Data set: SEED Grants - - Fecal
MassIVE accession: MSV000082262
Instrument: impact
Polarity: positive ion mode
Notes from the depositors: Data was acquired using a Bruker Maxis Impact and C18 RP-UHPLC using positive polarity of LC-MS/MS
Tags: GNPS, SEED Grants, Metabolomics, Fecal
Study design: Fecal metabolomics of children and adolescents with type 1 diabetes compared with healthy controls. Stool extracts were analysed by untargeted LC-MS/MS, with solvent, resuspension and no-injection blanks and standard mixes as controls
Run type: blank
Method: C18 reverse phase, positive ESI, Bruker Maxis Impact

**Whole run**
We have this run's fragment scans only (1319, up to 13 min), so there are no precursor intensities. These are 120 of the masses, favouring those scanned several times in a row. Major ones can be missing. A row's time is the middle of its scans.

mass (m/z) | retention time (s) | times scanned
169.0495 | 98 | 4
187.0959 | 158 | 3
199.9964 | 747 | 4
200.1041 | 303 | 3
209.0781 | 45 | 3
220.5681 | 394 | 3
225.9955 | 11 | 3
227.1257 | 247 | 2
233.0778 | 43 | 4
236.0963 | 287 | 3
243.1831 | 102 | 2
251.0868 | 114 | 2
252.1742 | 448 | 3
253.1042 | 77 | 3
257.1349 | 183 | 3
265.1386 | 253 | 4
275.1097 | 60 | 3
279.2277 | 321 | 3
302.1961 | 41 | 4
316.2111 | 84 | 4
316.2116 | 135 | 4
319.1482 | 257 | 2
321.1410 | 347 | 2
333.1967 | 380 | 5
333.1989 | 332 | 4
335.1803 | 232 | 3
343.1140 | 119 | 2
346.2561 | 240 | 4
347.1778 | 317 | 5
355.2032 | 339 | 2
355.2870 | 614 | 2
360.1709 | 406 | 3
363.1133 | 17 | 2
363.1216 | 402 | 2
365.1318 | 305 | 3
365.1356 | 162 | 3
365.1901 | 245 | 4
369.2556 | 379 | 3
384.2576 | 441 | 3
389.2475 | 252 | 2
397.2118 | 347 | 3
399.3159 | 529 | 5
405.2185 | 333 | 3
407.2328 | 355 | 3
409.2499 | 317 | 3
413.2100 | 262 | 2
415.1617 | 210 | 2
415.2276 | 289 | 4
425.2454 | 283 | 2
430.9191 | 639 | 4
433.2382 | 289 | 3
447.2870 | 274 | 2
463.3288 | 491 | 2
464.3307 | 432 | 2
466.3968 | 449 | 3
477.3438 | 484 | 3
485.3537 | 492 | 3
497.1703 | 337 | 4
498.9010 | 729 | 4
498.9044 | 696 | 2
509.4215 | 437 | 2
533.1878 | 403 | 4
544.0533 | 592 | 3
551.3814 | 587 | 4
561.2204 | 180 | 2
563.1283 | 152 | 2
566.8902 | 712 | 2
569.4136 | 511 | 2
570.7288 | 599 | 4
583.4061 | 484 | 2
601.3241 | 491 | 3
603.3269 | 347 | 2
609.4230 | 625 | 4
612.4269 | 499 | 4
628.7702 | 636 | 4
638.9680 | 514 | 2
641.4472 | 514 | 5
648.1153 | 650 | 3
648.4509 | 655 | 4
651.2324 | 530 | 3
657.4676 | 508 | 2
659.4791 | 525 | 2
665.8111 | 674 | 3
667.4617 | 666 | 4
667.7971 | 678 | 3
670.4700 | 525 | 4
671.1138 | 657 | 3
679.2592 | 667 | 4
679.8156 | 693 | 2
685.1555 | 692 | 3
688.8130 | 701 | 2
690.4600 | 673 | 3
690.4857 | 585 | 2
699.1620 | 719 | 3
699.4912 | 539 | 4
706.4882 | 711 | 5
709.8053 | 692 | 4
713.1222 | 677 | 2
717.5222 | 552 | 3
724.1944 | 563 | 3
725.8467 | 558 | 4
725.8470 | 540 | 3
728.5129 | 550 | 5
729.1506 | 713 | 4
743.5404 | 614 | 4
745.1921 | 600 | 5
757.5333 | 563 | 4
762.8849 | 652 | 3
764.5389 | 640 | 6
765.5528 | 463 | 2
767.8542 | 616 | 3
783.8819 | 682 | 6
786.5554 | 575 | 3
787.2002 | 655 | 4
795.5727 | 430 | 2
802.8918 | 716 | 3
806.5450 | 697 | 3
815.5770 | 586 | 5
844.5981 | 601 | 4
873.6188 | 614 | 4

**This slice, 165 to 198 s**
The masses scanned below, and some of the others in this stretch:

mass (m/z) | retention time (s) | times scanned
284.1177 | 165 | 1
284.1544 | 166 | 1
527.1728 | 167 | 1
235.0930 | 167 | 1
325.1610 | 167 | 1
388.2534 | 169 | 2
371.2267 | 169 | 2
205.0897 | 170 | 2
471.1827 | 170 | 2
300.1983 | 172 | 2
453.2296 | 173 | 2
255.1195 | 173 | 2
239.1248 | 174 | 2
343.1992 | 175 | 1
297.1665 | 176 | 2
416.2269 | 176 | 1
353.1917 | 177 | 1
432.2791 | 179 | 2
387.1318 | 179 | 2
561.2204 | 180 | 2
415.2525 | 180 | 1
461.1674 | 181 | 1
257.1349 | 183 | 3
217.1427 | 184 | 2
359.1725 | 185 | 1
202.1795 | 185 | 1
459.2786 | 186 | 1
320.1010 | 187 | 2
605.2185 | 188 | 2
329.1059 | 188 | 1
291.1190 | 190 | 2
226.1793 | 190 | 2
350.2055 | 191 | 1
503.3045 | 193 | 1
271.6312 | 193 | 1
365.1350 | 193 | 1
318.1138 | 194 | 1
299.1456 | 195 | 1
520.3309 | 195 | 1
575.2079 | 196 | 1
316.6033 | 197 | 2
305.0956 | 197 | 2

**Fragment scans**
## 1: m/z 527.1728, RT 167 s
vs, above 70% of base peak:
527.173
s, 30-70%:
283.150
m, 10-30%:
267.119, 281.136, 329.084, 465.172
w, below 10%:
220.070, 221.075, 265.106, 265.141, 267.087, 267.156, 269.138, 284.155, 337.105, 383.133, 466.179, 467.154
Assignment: C22H32NaO13+; most likely C22H32O13 as [M+Na]+. No structure assigned.
Annotated peaks:
  265.141 = C13H22NaO4+
  267.156 = C13H24NaO4+
  337.105 = C20H17O5+
  465.172 = C21H30NaO10+ (loss of CH2O3)
  467.154 = C20H28NaO11+ (loss of C2H4O2)
  527.173 = precursor
Structure candidates for C22H32O13 [M+Na]+, most likely first:
  COc1cc(CC(O)CO)ccc1OC1OC(COC(=O)CC(C)(O)CC(=O)O)C(O)C(O)C1O (in silico): 10%
  other: 90%

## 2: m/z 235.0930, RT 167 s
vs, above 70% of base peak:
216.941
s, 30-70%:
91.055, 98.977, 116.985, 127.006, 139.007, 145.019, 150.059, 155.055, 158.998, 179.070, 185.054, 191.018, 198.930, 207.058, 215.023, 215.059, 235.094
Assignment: Ion formula probably C11H16NaO4+. May be an in-source fragment.

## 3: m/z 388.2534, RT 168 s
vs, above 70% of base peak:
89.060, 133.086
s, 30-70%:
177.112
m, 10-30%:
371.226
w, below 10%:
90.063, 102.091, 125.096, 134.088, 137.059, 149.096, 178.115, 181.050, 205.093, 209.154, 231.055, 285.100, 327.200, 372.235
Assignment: [M+NH4]+ of C16H34O9, probably Octaethylene glycol, OCCOCCOCCOCCOCCOCCOCCOCCO.
Annotated peaks:
  89.060 = C4H9O2+ (piece *CCOCCO)
  133.086 = C6H13O3+ (piece *CCOCCOCCO)
  149.096 = C10H13O+
  177.112 = C8H17O4+ (piece *CCOCCOCCOCCO)
  181.050 = C9H9O4+
  327.200 = C14H31O8+ (piece *OCCOCCOCCOCCOCCOCCOCCO)
  371.226 = C16H35O9+ (loss of NH3)
Structure candidates for C16H34O9 [M+NH4]+, most likely first:
  Octaethylene glycol, OCCOCCOCCOCCOCCOCCOCCOCCO: 86%
  other: 14%

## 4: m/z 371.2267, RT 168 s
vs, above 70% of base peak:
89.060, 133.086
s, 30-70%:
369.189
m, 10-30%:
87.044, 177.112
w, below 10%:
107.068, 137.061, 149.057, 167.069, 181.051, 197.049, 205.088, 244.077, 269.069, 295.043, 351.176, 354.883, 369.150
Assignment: Appears at about the same time as scan 3, and the two masses fit one molecule, C16H34O9, as [M+NH4]+ there and [M+H]+ here. So this ion is probably C16H35O9+.
Annotated peaks:
  87.044 = C4H7O2+
  89.060 = C4H9O2+
  133.086 = C6H13O3+
  137.061 = C8H9O2+
  167.069 = C9H11O3+
  177.112 = C8H17O4+ (loss of C8H18O5)
  181.051 = C9H9O4+

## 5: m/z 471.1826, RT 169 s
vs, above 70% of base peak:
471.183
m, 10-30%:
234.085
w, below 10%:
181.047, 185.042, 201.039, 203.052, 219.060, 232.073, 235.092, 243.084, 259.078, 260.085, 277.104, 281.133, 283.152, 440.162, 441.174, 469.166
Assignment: C20H32NaO11+; most likely C20H32O11 as [M+Na]+. No structure assigned.
Annotated peaks:
  181.047 = C7H10NaO4+
  185.042 = C6H10NaO5+
  203.052 = C6H12NaO6+
  277.104 = C13H18NaO5+ (loss of C7H14O6)
  441.174 = C19H30NaO10+ (loss of CH2O)
  471.183 = precursor
Structure candidates for C20H32O11 [M+Na]+, most likely first:
  COc1cc(CCCO)cc(OC)c1OC(CO)COC1OC(CO)C(O)C(O)C1O (in silico): 16%
  COc1cc(OC(CO)COC2OC(CO)C(O)C(O)C2O)c(OC)cc1CCCO: 8%
  other: 76%

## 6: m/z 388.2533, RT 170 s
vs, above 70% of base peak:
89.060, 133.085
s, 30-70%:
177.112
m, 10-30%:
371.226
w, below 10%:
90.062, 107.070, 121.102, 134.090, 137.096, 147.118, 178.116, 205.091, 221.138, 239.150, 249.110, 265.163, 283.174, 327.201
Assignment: [M+NH4]+ of C16H34O9, probably Octaethylene glycol, OCCOCCOCCOCCOCCOCCOCCOCCO.
Annotated peaks:
  89.060 = C4H9O2+ (piece *CCOCCO)
  133.085 = C6H13O3+ (piece *CCOCCOCCO)
  137.096 = C9H13O+
  177.112 = C8H17O4+ (piece *CCOCCOCCOCCO)
  327.201 = C14H31O8+ (piece *OCCOCCOCCOCCOCCOCCOCCO)
  371.226 = C16H35O9+ (loss of NH3)
Structure candidates for C16H34O9 [M+NH4]+, most likely first:
  Octaethylene glycol, OCCOCCOCCOCCOCCOCCOCCOCCO: 88%
  other: 12%

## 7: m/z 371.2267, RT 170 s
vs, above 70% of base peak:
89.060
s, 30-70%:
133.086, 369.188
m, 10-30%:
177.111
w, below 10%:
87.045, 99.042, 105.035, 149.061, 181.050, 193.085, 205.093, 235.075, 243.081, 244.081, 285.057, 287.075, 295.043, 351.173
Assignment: Appears at about the same time as scan 3, and together they fit one molecule, C16H34O9, as [M+NH4]+ there and [M+H]+ here. Tentatively Octaethylene glycol, OCCOCCOCCOCCOCCOCCOCCOCCO (C16H34O9, [M+H]+). This scan alone may not settle the call.
Annotated peaks:
  87.045 = C4H7O2+
  89.060 = C4H9O2+
  133.086 = C6H13O3+
  149.061 = C9H9O2+
  177.111 = C8H17O4+ (loss of C8H18O5)
  181.050 = C9H9O4+
Structure candidates for C16H34O9 [M+H]+, most likely first:
  Octaethylene glycol, OCCOCCOCCOCCOCCOCCOCCOCCO: 64%
  other: 36%

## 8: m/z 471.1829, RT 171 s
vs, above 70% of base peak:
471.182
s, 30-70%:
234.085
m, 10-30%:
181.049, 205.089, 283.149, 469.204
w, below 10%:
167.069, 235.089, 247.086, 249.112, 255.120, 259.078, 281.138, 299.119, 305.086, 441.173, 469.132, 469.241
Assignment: C20H32NaO11+; most likely C20H32O11 as [M+Na]+. No structure assigned. This scan alone may not settle the call.
Annotated peaks:
  283.149 = C13H24NaO5+ (loss of C7H8O6)
  441.173 = C19H30NaO10+ (loss of CH2O)
  471.182 = precursor
Structure candidates for C20H32O11 [M+Na]+, most likely first:
  COc1cc(CCCO)cc(OC)c1OC(CO)COC1OC(CO)C(O)C(O)C1O (in silico): 15%
  COc1cc(OC(CO)COC2OC(CO)C(O)C(O)C2O)c(OC)cc1CCCO: 8%
  other: 77%

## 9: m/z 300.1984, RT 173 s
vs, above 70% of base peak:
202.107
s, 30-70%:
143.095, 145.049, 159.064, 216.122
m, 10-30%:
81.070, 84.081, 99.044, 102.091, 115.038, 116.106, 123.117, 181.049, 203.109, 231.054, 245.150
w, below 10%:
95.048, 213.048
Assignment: Low-mass fragments fit 84.081 C5H10N+. No formula scored well. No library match.

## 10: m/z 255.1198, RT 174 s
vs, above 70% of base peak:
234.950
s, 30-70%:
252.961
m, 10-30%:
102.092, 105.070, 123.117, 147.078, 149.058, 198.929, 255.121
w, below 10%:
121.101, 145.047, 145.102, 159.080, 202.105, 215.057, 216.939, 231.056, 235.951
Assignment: No formula scored well. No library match.

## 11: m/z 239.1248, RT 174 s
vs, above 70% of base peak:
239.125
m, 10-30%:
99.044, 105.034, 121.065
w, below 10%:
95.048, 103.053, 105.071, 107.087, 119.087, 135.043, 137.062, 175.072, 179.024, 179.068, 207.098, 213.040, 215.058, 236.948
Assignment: Neutral losses: CH4O to 207.098. Low-mass fragments fit 107.087 C8H11+. No formula scored well. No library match.

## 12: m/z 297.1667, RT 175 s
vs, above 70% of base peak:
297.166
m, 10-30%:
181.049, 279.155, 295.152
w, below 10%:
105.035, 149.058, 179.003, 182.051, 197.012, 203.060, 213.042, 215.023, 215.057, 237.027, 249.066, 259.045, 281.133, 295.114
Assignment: Neutral losses: H2O to 279.155. Tentative formulas, best first: C14H26NaO5+ 0.09. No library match.

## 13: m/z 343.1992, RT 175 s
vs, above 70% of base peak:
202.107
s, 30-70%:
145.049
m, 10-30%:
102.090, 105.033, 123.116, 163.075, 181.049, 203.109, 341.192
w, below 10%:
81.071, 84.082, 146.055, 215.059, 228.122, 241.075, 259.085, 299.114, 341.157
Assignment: Low-mass fragments fit 84.082 C5H10N+, 81.071 C6H9+. No formula scored well. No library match.

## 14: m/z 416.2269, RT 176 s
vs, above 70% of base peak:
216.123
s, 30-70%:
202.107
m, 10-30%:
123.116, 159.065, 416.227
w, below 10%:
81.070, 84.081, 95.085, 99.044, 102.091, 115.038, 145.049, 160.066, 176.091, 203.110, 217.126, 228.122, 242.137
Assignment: C20H34NO8+; most likely C20H33NO8 as [M+H]+. No structure assigned.
Annotated peaks:
  81.070 = C6H9+
  99.044 = C5H7O2+
  102.091 = C5H12NO+
  115.038 = C5H7O3+
  123.116 = C9H15+
  145.049 = C6H9O4+
  159.065 = C7H11O4+
  176.091 = C7H14NO4+
  202.107 = C9H16NO4+
  216.123 = C10H18NO4+
  242.137 = C12H20NO4+ (loss of C8H14O4)
  416.227 = precursor
Structure candidates for C20H33NO8 [M+H]+, most likely first:
  COC(=O)CCC(=O)OCCN1C(C)(C)CC(OC(=O)CCC(=O)O)CC1(C)C (in silico): 17%
  other: 83%

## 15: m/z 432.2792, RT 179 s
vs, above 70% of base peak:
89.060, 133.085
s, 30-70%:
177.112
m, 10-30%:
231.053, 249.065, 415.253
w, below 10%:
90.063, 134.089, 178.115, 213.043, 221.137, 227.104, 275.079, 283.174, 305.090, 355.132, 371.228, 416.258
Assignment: [M+NH4]+ of C18H38O10, probably Nonaethylene glycol, OCCOCCOCCOCCOCCOCCOCCOCCOCCO. Class: Organooxygen compounds.
Annotated peaks:
  89.060 = C4H9O2+ (piece *CCOCCO)
  133.085 = C6H13O3+ (piece *CCOCCOCCO)
  177.112 = C8H17O4+ (piece *CCOCCOCCOCCO)
  221.137 = C10H21O5+ (piece *CCOCCOCCOCCOCCO)
  415.253 = C18H39O10+ (loss of NH3)
Structure candidates for C18H38O10 [M+NH4]+, most likely first:
  Nonaethylene glycol, OCCOCCOCCOCCOCCOCCOCCOCCOCCO: 85%
  other: 15%

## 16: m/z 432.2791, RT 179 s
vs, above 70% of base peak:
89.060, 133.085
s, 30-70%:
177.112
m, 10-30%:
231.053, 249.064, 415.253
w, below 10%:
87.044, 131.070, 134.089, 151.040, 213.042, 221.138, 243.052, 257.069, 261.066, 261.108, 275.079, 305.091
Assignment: [M+NH4]+ of C18H38O10, probably Nonaethylene glycol, OCCOCCOCCOCCOCCOCCOCCOCCOCCO. Class: Organooxygen compounds.
Annotated peaks:
  87.044 = C4H7O2+
  89.060 = C4H9O2+ (piece *CCOCCO)
  133.085 = C6H13O3+ (piece *CCOCCOCCO)
  177.112 = C8H17O4+ (piece *CCOCCOCCOCCO)
  221.138 = C10H21O5+ (piece *CCOCCOCCOCCOCCO)
  415.253 = C18H39O10+ (loss of NH3)
Structure candidates for C18H38O10 [M+NH4]+, most likely first:
  Nonaethylene glycol, OCCOCCOCCOCCOCCOCCOCCOCCOCCO: 84%
  other: 16%

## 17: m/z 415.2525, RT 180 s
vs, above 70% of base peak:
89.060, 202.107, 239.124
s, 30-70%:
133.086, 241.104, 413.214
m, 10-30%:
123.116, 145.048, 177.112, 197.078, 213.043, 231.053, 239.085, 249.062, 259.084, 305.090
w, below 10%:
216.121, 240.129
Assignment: Comes out with scan 15, and the two masses fit one molecule, C18H38O10, as [M+NH4]+ there and [M+H]+ here. So this ion is probably C18H39O10+.

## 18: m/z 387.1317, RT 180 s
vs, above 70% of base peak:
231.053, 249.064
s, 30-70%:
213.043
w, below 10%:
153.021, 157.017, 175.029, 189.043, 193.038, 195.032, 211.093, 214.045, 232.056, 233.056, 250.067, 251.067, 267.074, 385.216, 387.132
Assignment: Tentative formulas, best first: C18H19N4O6+ 0.08. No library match.

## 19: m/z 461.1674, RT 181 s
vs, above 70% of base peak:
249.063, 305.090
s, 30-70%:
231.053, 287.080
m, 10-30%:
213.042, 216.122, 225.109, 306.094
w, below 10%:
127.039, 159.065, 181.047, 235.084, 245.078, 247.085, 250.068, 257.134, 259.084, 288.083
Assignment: Tentative formulas, best first: C21H25N4O8+ 0.10. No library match.

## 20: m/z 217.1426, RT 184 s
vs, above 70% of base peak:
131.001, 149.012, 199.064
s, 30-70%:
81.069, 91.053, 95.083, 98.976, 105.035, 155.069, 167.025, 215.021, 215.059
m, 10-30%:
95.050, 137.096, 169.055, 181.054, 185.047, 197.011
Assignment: Ion formula probably C11H21O4+. Much of the strong signal is not assigned to this ion.

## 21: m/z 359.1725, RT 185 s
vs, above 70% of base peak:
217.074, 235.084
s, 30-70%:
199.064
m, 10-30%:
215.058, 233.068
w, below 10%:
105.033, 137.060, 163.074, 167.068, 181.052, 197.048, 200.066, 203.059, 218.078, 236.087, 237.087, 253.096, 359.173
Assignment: Tentative formulas, best first: C18H23N4O4+ 0.25. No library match.

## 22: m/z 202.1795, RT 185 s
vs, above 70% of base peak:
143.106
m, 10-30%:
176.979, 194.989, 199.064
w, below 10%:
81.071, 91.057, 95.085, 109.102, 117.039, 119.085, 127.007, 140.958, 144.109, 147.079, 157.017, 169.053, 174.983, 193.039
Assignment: Ion formula probably C11H24NO2+.
Annotated peaks:
  81.071 = C6H9+
  95.085 = C7H11+
  109.102 = C8H13+
  143.106 = C8H15O2+ (loss of C3H9N)

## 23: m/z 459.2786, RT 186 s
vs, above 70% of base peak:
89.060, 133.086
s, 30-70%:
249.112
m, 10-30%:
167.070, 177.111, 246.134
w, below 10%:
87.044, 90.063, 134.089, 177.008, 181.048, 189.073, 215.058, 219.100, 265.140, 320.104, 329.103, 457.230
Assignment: [M+H]+ of C20H42O11, probably decaethylene glycol, OCCOCCOCCOCCOCCOCCOCCOCCOCCOCCO.
Annotated peaks:
  87.044 = C4H7O2+
  89.060 = C4H9O2+ (piece *CCOCCO)
  133.086 = C6H13O3+ (piece *CCOCCOCCO)
  167.070 = C9H11O3+
  177.111 = C8H17O4+ (piece *CCOCCOCCOCCO)
  181.048 = C9H9O4+
  219.100 = C13H15O3+
  249.112 = C14H17O4+
Structure candidates for C20H42O11 [M+H]+, most likely first:
  decaethylene glycol, OCCOCCOCCOCCOCCOCCOCCOCCOCCOCCO: 83%
  other: 17%

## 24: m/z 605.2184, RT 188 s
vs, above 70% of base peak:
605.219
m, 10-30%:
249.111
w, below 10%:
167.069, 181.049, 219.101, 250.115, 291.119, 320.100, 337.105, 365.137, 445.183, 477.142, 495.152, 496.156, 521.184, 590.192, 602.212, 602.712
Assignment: [M+Na]+ of C28H38O13; a weak lead is COc1cc(C2c3c(cc(OC)c(OC)c3O)CC(CO)C2COC2OC(CO)C(O)C(O)C2O)cc(OC)c1O or something close to it.
Annotated peaks:
  337.105 = C18H18NaO5+
  365.137 = C20H22NaO5+
  605.219 = precursor

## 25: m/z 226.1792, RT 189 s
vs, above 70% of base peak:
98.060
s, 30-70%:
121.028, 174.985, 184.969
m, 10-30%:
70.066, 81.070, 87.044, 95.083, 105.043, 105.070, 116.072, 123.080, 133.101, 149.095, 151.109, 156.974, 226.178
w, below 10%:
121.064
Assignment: C13H24NO2+; most likely C13H23NO2 as [M+H]+. No structure assigned.
Annotated peaks:
  70.066 = C4H8N+ (loss of C9H16O2)
  81.070 = C6H9+ (loss of C7H15NO2)
  87.044 = C4H7O2+ (loss of C9H17N)
  98.060 = C5H8NO+ (loss of C8H16O)
  105.070 = C8H9+
  116.072 = C5H10NO2+ (loss of C8H14)
  121.064 = C8H9O+
  123.080 = C8H11O+ (loss of C5H13NO)
  133.101 = C10H13+
  149.095 = C10H13O+

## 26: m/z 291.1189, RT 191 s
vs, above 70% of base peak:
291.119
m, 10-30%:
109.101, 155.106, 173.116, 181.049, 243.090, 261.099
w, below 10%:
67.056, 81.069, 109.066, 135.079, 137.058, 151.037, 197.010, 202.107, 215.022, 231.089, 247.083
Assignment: Ion formula probably C14H20NaO5+. This scan alone may not settle the call.
Annotated peaks:
  67.056 = C5H7+
  109.066 = C7H9O+ (loss of C7H11NaO4)
  109.101 = C8H13+ (loss of C6H7NaO5)
  135.079 = C7H12NaO+ (loss of C7H8O4)
  151.037 = C6H8NaO3+ (loss of C8H12O2)
  173.116 = C9H17O3+ (loss of C5H3NaO2)
  291.119 = precursor
Structure candidates for C14H20O5 [M+Na]+, most likely first:
  CCCCCc1oc(CCC(=O)O)c(C(=O)O)c1C: 10%
  CC1CCC2CC(=O)OC3OC4(C)CCC1C23OO4: 4%
  other: 86%

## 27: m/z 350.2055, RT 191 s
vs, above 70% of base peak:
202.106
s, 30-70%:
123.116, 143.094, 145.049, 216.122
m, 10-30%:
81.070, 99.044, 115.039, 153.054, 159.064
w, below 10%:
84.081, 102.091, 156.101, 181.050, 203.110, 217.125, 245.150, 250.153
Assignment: Ion formula probably C18H28N3O4+. This spectrum alone may not be enough to confirm it.
Annotated peaks:
  81.070 = C6H9+
  84.081 = C5H10N+
  99.044 = C5H7O2+
  102.091 = C5H12NO+
  115.039 = C5H7O3+
  123.116 = C9H15+
  145.049 = C6H9O4+
  156.101 = C8H14NO2+ (loss of C10H14N2O2)
  181.050 = C9H9O4+ (loss of C9H19N3)
  202.106 = C9H16NO4+ (loss of C9H12N2)
  216.122 = C10H18NO4+ (loss of C8H10N2)
  245.150 = C11H21N2O4+ (loss of C7H7N)
  250.153 = C13H20N3O2+ (loss of C5H8O2)

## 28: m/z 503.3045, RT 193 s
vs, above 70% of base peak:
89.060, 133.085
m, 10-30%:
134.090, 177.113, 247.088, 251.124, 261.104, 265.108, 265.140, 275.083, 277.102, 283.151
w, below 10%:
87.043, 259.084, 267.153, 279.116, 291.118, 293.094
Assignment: [M+H]+ of C22H46O12, probably undecaethylene glycol, OCCOCCOCCOCCOCCOCCOCCOCCOCCOCCOCCO. Class: Organooxygen compounds.
Annotated peaks:
  87.043 = C4H7O2+
  89.060 = C4H9O2+ (piece *CCOCCO)
  133.085 = C6H13O3+ (piece *CCOCCOCCO)
  177.113 = C8H17O4+ (piece *CCOCCOCCOCCO)
  259.084 = C11H15O7+
  265.108 = C14H17O5+
Structure candidates for C22H46O12 [M+H]+, most likely first:
  undecaethylene glycol, OCCOCCOCCOCCOCCOCCOCCOCCOCCOCCOCCO: 83%
  other: 17%

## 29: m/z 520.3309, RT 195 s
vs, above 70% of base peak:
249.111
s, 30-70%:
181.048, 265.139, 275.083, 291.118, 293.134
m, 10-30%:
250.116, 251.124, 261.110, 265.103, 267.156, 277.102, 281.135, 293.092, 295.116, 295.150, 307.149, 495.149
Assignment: Elutes with scan 28, and together they fit one molecule, C22H46O12, as [M+H]+ there and [M+NH4]+ here. So this ion is probably C22H50NO12+.

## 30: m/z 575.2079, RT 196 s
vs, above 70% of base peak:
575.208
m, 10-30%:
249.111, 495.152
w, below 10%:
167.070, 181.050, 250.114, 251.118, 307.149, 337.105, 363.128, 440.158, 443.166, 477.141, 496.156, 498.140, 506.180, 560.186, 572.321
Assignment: Likely Lyoniside, COc1cc(C2c3c(cc(OC)c(O)c3OC)CC(CO)C2COC2OCC(O)C(O)C2O)cc(OC)c1O or a close isomer (C27H36O12, [M+Na]+).
Annotated peaks:
  181.050 = C9H9O4+
  337.105 = C18H18NaO5+
  443.166 = C22H28NaO8+ (loss of C5H8O4)
  575.208 = precursor
Structure candidates for C27H36O12 [M+Na]+, most likely first:
  Lyoniside, COc1cc(C2c3c(cc(OC)c(O)c3OC)CC(CO)C2COC2OCC(O)C(O)C2O)cc(OC)c1O: 25%
  COc1cc(C2c3c(cc(OC)c(OC4OCC(O)C(O)C4O)c3OC)CC(CO)C2CO)cc(OC)c1O: 5%
  other: 70%

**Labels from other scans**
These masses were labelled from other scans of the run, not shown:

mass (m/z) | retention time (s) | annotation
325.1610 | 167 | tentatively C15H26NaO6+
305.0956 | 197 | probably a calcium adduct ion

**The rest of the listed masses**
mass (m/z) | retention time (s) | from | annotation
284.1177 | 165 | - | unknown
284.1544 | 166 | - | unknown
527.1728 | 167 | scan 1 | probably C22H32O13 [M+Na]+
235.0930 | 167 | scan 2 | tentatively C11H16NaO4+
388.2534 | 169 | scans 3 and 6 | likely Octaethylene glycol, C16H34O9 [M+NH4]+, usually a lab contaminant
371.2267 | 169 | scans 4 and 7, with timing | probably [M+H]+ of the molecule that gives 388.2534 (likely Octaethylene glycol), usually a lab contaminant
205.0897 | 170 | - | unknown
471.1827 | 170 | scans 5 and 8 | probably C20H32O11 [M+Na]+
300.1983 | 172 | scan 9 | unknown
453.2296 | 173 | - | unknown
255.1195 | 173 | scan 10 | unknown
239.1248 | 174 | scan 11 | unknown
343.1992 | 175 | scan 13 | unknown
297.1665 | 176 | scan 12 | unknown
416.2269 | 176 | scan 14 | probably C20H33NO8 [M+H]+
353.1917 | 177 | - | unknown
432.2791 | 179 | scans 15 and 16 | likely Nonaethylene glycol, C18H38O10 [M+NH4]+, usually a lab contaminant
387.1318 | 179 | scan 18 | unknown
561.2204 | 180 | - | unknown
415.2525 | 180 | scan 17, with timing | probably [M+H]+ of the molecule that gives 432.2791 (likely Nonaethylene glycol), usually a lab contaminant
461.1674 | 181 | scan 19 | unknown
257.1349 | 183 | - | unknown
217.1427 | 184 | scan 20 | tentatively C11H21O4+ (the spectrum may be mixed)
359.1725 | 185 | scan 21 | unknown
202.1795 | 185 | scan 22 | tentatively C11H24NO2+
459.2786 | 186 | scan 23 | likely decaethylene glycol, C20H42O11 [M+H]+, usually a lab contaminant
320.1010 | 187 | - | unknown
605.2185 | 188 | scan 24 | tentatively COc1cc(C2c3c(cc(OC)c(OC)c3O)CC(CO)C2COC2OC(CO)C(O)C(O)C2O)cc(OC)c1O or an isomer, C28H38O13 [M+Na]+
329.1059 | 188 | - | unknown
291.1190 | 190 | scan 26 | tentatively C14H20NaO5+
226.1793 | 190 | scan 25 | probably C13H23NO2 [M+H]+
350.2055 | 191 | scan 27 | tentatively C18H28N3O4+
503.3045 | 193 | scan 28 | likely undecaethylene glycol, C22H46O12 [M+H]+, usually a lab contaminant
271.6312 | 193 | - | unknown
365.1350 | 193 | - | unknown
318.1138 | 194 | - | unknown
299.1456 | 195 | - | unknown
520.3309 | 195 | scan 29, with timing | probably [M+NH4]+ of the molecule that gives 503.3045 (likely undecaethylene glycol), usually a lab contaminant
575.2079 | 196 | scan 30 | likely Lyoniside or an isomer, C27H36O12 [M+Na]+
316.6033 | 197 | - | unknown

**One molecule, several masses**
- At 169 s, 2 masses probably come from one molecule, likely Octaethylene glycol (C16H34O9), usually a lab contaminant: 388.2534 [M+NH4]+ and 371.2267 [M+H]+.
- At 179 s, 2 masses probably come from one molecule, likely Nonaethylene glycol (C18H38O10), usually a lab contaminant: 432.2791 [M+NH4]+ and 415.2525 [M+H]+.
- At 193 s, 2 masses probably come from one molecule, likely undecaethylene glycol (C22H46O12), usually a lab contaminant: 503.3045 [M+H]+ and 520.3309 [M+NH4]+.